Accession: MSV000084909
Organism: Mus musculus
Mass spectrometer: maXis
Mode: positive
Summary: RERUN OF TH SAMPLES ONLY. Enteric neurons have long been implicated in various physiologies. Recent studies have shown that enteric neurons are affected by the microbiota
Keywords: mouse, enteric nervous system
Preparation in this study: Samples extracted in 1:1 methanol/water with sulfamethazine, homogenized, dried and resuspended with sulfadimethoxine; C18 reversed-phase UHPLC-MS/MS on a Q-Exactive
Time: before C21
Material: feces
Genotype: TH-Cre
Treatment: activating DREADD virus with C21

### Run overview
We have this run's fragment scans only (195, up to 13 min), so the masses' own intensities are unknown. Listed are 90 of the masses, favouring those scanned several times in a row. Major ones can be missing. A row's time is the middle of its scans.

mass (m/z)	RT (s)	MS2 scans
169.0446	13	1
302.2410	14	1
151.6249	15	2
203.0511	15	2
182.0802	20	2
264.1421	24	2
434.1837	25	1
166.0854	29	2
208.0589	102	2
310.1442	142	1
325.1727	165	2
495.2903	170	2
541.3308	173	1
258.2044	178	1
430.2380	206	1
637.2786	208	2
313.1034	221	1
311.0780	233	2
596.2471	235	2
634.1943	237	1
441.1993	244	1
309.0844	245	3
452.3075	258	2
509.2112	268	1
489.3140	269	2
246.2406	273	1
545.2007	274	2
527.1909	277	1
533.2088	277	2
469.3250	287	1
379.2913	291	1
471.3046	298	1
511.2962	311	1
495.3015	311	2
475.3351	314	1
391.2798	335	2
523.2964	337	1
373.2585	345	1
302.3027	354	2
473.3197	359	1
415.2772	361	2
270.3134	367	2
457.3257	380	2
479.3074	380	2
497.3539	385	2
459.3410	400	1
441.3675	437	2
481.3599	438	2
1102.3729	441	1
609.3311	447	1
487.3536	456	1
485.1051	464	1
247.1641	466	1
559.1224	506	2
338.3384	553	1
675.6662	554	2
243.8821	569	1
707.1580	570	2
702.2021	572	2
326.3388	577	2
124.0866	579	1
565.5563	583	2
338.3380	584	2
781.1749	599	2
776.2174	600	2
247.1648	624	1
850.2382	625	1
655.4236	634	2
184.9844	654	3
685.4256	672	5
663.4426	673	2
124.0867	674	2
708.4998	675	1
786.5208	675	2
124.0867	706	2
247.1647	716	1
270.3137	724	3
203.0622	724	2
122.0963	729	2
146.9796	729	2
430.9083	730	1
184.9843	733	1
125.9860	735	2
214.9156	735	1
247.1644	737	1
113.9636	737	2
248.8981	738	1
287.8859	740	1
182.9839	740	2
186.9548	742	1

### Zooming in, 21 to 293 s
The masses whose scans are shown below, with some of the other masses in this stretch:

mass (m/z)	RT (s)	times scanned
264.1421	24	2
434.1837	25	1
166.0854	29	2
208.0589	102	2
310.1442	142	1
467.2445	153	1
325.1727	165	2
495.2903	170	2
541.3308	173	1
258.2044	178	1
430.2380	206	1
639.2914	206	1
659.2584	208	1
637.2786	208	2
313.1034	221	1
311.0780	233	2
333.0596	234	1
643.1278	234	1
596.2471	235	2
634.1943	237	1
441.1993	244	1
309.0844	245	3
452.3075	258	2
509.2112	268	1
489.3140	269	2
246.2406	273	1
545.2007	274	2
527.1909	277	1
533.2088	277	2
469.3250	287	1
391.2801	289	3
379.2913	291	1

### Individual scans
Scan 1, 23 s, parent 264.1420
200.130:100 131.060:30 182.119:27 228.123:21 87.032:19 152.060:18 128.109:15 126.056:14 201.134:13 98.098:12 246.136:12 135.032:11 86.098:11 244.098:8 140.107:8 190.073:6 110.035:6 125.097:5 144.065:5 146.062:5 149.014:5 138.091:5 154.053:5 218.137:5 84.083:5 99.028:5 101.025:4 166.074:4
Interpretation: C11H22NO6+; most likely C11H21NO6 as [M+H]+. No structure assigned.

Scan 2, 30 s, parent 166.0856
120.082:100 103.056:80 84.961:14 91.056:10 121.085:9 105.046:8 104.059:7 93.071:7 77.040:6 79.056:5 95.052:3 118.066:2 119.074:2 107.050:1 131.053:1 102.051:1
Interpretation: Composition C9H12NO2+; not identified further. Much of the strong signal is not assigned to this ion.

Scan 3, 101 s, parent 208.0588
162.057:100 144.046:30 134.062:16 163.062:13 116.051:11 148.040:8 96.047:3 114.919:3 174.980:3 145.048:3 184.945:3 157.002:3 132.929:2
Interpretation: Composition C10H10NO4+; not identified further.

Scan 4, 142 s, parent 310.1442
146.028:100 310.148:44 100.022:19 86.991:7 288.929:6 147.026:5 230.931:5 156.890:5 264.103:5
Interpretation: Ion formula probably C16H24NO3S+.
Fragment ions:
  310.148 precursor
  264.103 C14H18NO2S+ (C2H6O lost)
  147.026 C9H7S+ (C7H17NO3 lost)
  146.028 C5H8NO2S+ (C11H16O lost)
  100.022 C4H6NS+
  86.991 C3H3OS+
Candidates for C16H23NO3S [M+H]+, with the chance of each:
  CCC(C)(C)c1ccc(OCC2NC(C(=O)O)CS2)cc1 16%
  Cc1ccc(C(C)(C)C)c(OCC2NC(C(=O)O)CS2)c1 6%
  something else 78%

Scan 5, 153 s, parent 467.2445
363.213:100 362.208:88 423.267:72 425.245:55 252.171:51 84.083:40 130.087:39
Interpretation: Ion formula probably C22H35N4O7+. A better scan would help confirm this.
Fragment ions:
  362.208 C19H28N3O4+ (C3H7NO3 lost)
  130.087 C6H12NO2+
Candidates for C22H34N4O7 [M+H]+, with the chance of each:
  CC(=O)NC(CCCCN=c1ccn(CCCCC(NC(C)=O)C(=O)O)c(C)c1O)C(=O)O 19%
  something else 81%

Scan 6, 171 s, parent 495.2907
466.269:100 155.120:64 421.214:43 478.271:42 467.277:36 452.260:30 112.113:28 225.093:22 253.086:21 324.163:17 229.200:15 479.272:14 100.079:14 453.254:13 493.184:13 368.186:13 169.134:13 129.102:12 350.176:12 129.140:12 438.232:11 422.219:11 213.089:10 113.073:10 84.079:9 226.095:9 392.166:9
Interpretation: C28H39N4O4+; most likely C28H38N4O4 as [M+H]+. No structure assigned. Class: Macrolactams.
Fragment ions:
  478.271 C28H36N3O4+ (NH3 lost)
  466.269 C27H36N3O4+ (CH3N lost)
  438.232 C25H32N3O4+ (C3H7N lost)
  421.214 C25H29N2O4+ (C3H10N2 lost)
  368.186 C22H26NO4+ (C6H13N3 lost)
  350.176 C22H24NO3+ (C6H15N3O lost)
  253.086 C16H13O3+
  229.200 C11H25N4O+
  213.089 C14H13O2+
  169.134 C9H17N2O+
  129.140 C7H17N2+
  129.102 C6H13N2O+
  112.113 C7H14N+
  84.079 C5H10N+
Candidates for C28H38N4O4 [M+H]+, with the chance of each:
  O=C1CC2NCCCNCCCCN(CCCN1)C(=O)CCc1ccc(O)c(c1)Oc1ccc2cc1 (in silico) 17%
  something else 83%

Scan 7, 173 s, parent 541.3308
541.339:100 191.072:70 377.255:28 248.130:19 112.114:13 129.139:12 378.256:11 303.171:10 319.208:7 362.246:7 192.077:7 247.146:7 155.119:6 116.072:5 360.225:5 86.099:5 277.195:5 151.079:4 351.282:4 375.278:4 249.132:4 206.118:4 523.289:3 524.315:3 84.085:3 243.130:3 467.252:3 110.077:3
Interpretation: C30H45N4O5+; most likely C30H44N4O5 as [M+H]+. No structure assigned.
Fragment ions:
  541.339 precursor
  524.315 C30H42N3O5+ (NH3 lost)
  467.252 C27H35N2O5+ (C3H10N2 lost)
  360.225 C20H30N3O3+ (C10H15NO2 lost)
  277.195 C21H25+
  247.146 C19H19+
  243.130 C11H19N2O4+
  206.118 C12H16NO2+
  129.139 C7H17N2+
  116.072 C5H10NO2+

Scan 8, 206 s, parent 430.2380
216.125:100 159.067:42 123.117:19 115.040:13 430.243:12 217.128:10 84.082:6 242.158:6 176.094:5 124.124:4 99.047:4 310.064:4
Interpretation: Composition C21H36NO8+; not identified further.

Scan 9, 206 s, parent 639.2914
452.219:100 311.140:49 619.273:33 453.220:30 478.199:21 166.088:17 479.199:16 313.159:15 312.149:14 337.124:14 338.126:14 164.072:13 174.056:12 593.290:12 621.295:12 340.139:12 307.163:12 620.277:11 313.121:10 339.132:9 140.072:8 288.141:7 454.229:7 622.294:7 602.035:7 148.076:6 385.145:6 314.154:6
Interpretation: C33H41N4O9+; most likely C33H40N4O9 as [M+H]+. No structure assigned. The selected precursor is its M+2 isotope peak.

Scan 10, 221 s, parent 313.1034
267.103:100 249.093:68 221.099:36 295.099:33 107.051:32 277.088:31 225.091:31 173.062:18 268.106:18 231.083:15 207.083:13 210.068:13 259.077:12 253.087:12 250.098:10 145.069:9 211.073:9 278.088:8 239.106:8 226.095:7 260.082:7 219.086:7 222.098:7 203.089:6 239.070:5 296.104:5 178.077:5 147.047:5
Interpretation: C18H17O5+; most likely C18H16O5 as [M+H]+. No structure assigned.

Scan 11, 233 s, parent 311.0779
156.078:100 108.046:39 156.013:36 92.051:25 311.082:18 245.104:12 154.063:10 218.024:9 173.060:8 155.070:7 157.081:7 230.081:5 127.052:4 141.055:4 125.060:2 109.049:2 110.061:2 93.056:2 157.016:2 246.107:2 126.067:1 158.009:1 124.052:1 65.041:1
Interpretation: Likely Sulfadimethoxine, COc1cc(NS(=O)(=O)c2ccc(N)cc2)nc(OC)n1 (C12H14N4O4S, [M+H]+). Class: Benzene and substituted derivatives.
Fragment ions:
  311.082 precursor
  245.104 C12H13N4O2+ (H2O2S lost)
  156.078 C11H10N+ (CH5N3O4S lost)
  155.070 C8H11O3+ (C4H4N4OS lost)
  127.052 C10H7+ (C2H8N4O4S lost)
  92.051 C3H10NS+
Candidates for C12H14N4O4S [M+H]+, with the chance of each:
  Sulfadimethoxine, COc1cc(NS(=O)(=O)c2ccc(N)cc2)nc(OC)n1 79%
  sulphamoprine, COc1cc(OC)nc(NS(=O)(=O)c2ccc(N)cc2)n1 9%
  Sulfadoxine, COc1ncnc(NS(=O)(=O)c2ccc(N)cc2)c1OC 5%
  something else 7%

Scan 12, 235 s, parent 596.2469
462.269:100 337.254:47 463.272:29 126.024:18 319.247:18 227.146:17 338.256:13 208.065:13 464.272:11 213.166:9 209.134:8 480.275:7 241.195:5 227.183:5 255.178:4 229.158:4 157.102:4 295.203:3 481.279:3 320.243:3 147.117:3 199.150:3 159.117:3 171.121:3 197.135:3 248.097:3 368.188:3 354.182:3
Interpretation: Tentatively 3-Sulfocholyltaurine, CC(CCC(=O)NCCS(=O)(=O)O)C1CCC2C3C(O)CC4CC(OS(=O)(=O)O)CCC4(C)C3CC(O)C12C or a related isomer (C26H45NO10S2, [M+H]+). Class: Steroids and steroid derivatives.
Fragment ions:
  227.183 C14H27S+
  227.146 C13H23OS+
  213.166 C13H25S+
  208.065 C7H14NO4S+
Candidates for C26H45NO10S2 [M+H]+, with the chance of each:
  3-Sulfocholyltaurine, CC(CCC(=O)NCCS(=O)(=O)O)C1CCC2C3C(O)CC4CC(OS(=O)(=O)O)CCC4(C)C3CC(O)C12C 40%
  CC(CCC(=O)NCCS(=O)(=O)O)C1CCC2C3C(OS(=O)(=O)O)CC4CC(O)CCC4(C)C3CC(O)C12C 13%
  CC(CCC(=O)NCCS(=O)(=O)O)C1CCC2C3C(OS(=O)(=O)O)C(O)C4CC(O)CCC4(C)C3CCC12C 6%
  something else 41%

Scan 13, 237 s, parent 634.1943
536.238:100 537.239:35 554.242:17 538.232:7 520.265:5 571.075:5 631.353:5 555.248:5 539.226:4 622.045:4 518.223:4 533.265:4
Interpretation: Ion formula probably C34H28N5O8+. Another ion of the same compound would help confirm this. Much of the strong signal is not assigned to this ion.

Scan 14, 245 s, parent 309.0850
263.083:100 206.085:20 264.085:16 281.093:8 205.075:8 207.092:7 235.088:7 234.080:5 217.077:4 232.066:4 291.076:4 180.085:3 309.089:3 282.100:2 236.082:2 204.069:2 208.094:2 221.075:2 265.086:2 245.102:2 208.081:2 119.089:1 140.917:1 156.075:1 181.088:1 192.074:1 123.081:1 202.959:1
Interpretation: Likely Flazin, O=C(O)c1cc2c([nH]c3ccccc32)c(-c2ccc(CO)o2)n1 (C17H12N2O4, [M+H]+). Class: Harmala alkaloids.
Fragment ions:
  309.089 precursor
  281.093 C16H13N2O3+ (CO lost)
  263.083 C16H11N2O2+ (CH2O2 lost)
  235.088 C15H11N2O+ (C2H2O3 lost)
  217.077 C15H9N2+ (C2H4O4 lost)
  207.092 C14H11N2+ (C3H2O4 lost)
  205.075 C14H9N2+ (C3H4O4 lost)
Candidates for C17H12N2O4 [M+H]+, with the chance of each:
  Flazin, O=C(O)c1cc2c([nH]c3ccccc32)c(-c2ccc(CO)o2)n1 81%
  something else 19%

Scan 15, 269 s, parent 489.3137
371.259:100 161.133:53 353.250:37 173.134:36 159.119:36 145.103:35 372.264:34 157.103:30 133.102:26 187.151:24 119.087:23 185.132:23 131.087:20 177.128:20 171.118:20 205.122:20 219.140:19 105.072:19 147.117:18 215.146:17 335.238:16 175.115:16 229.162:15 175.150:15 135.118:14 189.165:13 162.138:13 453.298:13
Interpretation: Ion formula probably C29H46O4P+. This spectrum alone may not be enough to confirm it.

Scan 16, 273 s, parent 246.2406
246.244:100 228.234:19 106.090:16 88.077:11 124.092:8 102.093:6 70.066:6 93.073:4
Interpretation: Composition C14H32NO2+; not identified further.

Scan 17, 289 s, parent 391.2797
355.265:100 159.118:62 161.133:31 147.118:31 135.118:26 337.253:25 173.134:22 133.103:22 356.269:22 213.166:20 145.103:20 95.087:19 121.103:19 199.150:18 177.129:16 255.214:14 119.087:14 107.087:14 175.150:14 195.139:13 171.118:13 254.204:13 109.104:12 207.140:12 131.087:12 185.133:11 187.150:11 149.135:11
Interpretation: C24H39O4+; most likely C24H38O4 as [M+H]+. No structure assigned.

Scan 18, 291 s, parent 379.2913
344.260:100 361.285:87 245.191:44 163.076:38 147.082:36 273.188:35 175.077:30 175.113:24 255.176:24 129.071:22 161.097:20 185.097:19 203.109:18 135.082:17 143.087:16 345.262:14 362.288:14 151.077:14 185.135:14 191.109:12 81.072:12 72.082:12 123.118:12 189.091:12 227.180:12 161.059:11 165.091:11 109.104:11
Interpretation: Ion formula probably C22H39N2O3+.
Fragment ions:
  361.285 C22H37N2O2+ (H2O lost)
  344.260 C22H34NO2+ (H2O + NH3 lost)
  245.191 C17H25O+ (C5H14N2O2 lost)
  189.091 C12H13O2+
  185.097 C13H13O+
  165.091 C10H13O2+
  163.076 C10H11O2+
  161.097 C11H13O+
  161.059 C10H9O2+
  147.082 C10H11O+
  135.082 C9H11O+
  72.082 C4H10N+

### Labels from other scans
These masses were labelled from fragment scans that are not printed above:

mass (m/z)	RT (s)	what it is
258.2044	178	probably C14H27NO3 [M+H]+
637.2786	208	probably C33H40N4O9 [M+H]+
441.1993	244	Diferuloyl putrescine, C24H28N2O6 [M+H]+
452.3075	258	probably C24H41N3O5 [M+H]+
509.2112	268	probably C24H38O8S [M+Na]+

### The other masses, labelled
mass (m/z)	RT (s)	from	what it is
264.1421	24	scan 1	probably C11H21NO6 [M+H]+
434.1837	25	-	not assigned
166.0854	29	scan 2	probably C9H12NO2+ (the spectrum may be mixed)
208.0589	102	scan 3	probably C10H10NO4+
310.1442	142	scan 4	tentatively C16H24NO3S+
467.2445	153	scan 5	tentatively C22H35N4O7+
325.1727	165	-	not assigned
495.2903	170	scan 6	probably C28H38N4O4 [M+H]+
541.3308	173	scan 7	probably C30H44N4O5 [M+H]+
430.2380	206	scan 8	probably C21H36NO8+
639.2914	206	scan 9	perhaps an isotope peak of C33H41N4O9+
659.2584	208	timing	probably [M+Na]+ of the molecule that gives 637.2786 (C33H40N4O9)
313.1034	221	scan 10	probably C18H16O5 [M+H]+
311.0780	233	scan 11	likely Sulfadimethoxine, C12H14N4O4S [M+H]+, often an added standard
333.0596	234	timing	probably [M+Na]+ of the molecule that gives 311.0780 (likely Sulfadimethoxine), often an added standard
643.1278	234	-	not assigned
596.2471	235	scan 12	tentatively 3-Sulfocholyltaurine or an isomer, C26H45NO10S2 [M+H]+
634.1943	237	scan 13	tentatively C34H28N5O8+ (the spectrum may be mixed)
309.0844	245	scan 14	likely Flazin, C17H12N2O4 [M+H]+
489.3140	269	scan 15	tentatively C29H46O4P+
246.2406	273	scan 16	probably C14H32NO2+
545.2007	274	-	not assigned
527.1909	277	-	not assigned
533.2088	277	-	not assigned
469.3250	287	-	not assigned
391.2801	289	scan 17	probably C24H38O4 [M+H]+
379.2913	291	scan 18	tentatively C22H39N2O3+

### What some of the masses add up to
- At 208 s, 2 masses probably come from one molecule, C33H40N4O9: 637.2786 [M+H]+ and 659.2584 [M+Na]+.
- At 233 s, 2 masses probably come from one molecule, likely Sulfadimethoxine (C12H14N4O4S), often an added standard: 311.0780 [M+H]+ and 333.0596 [M+Na]+.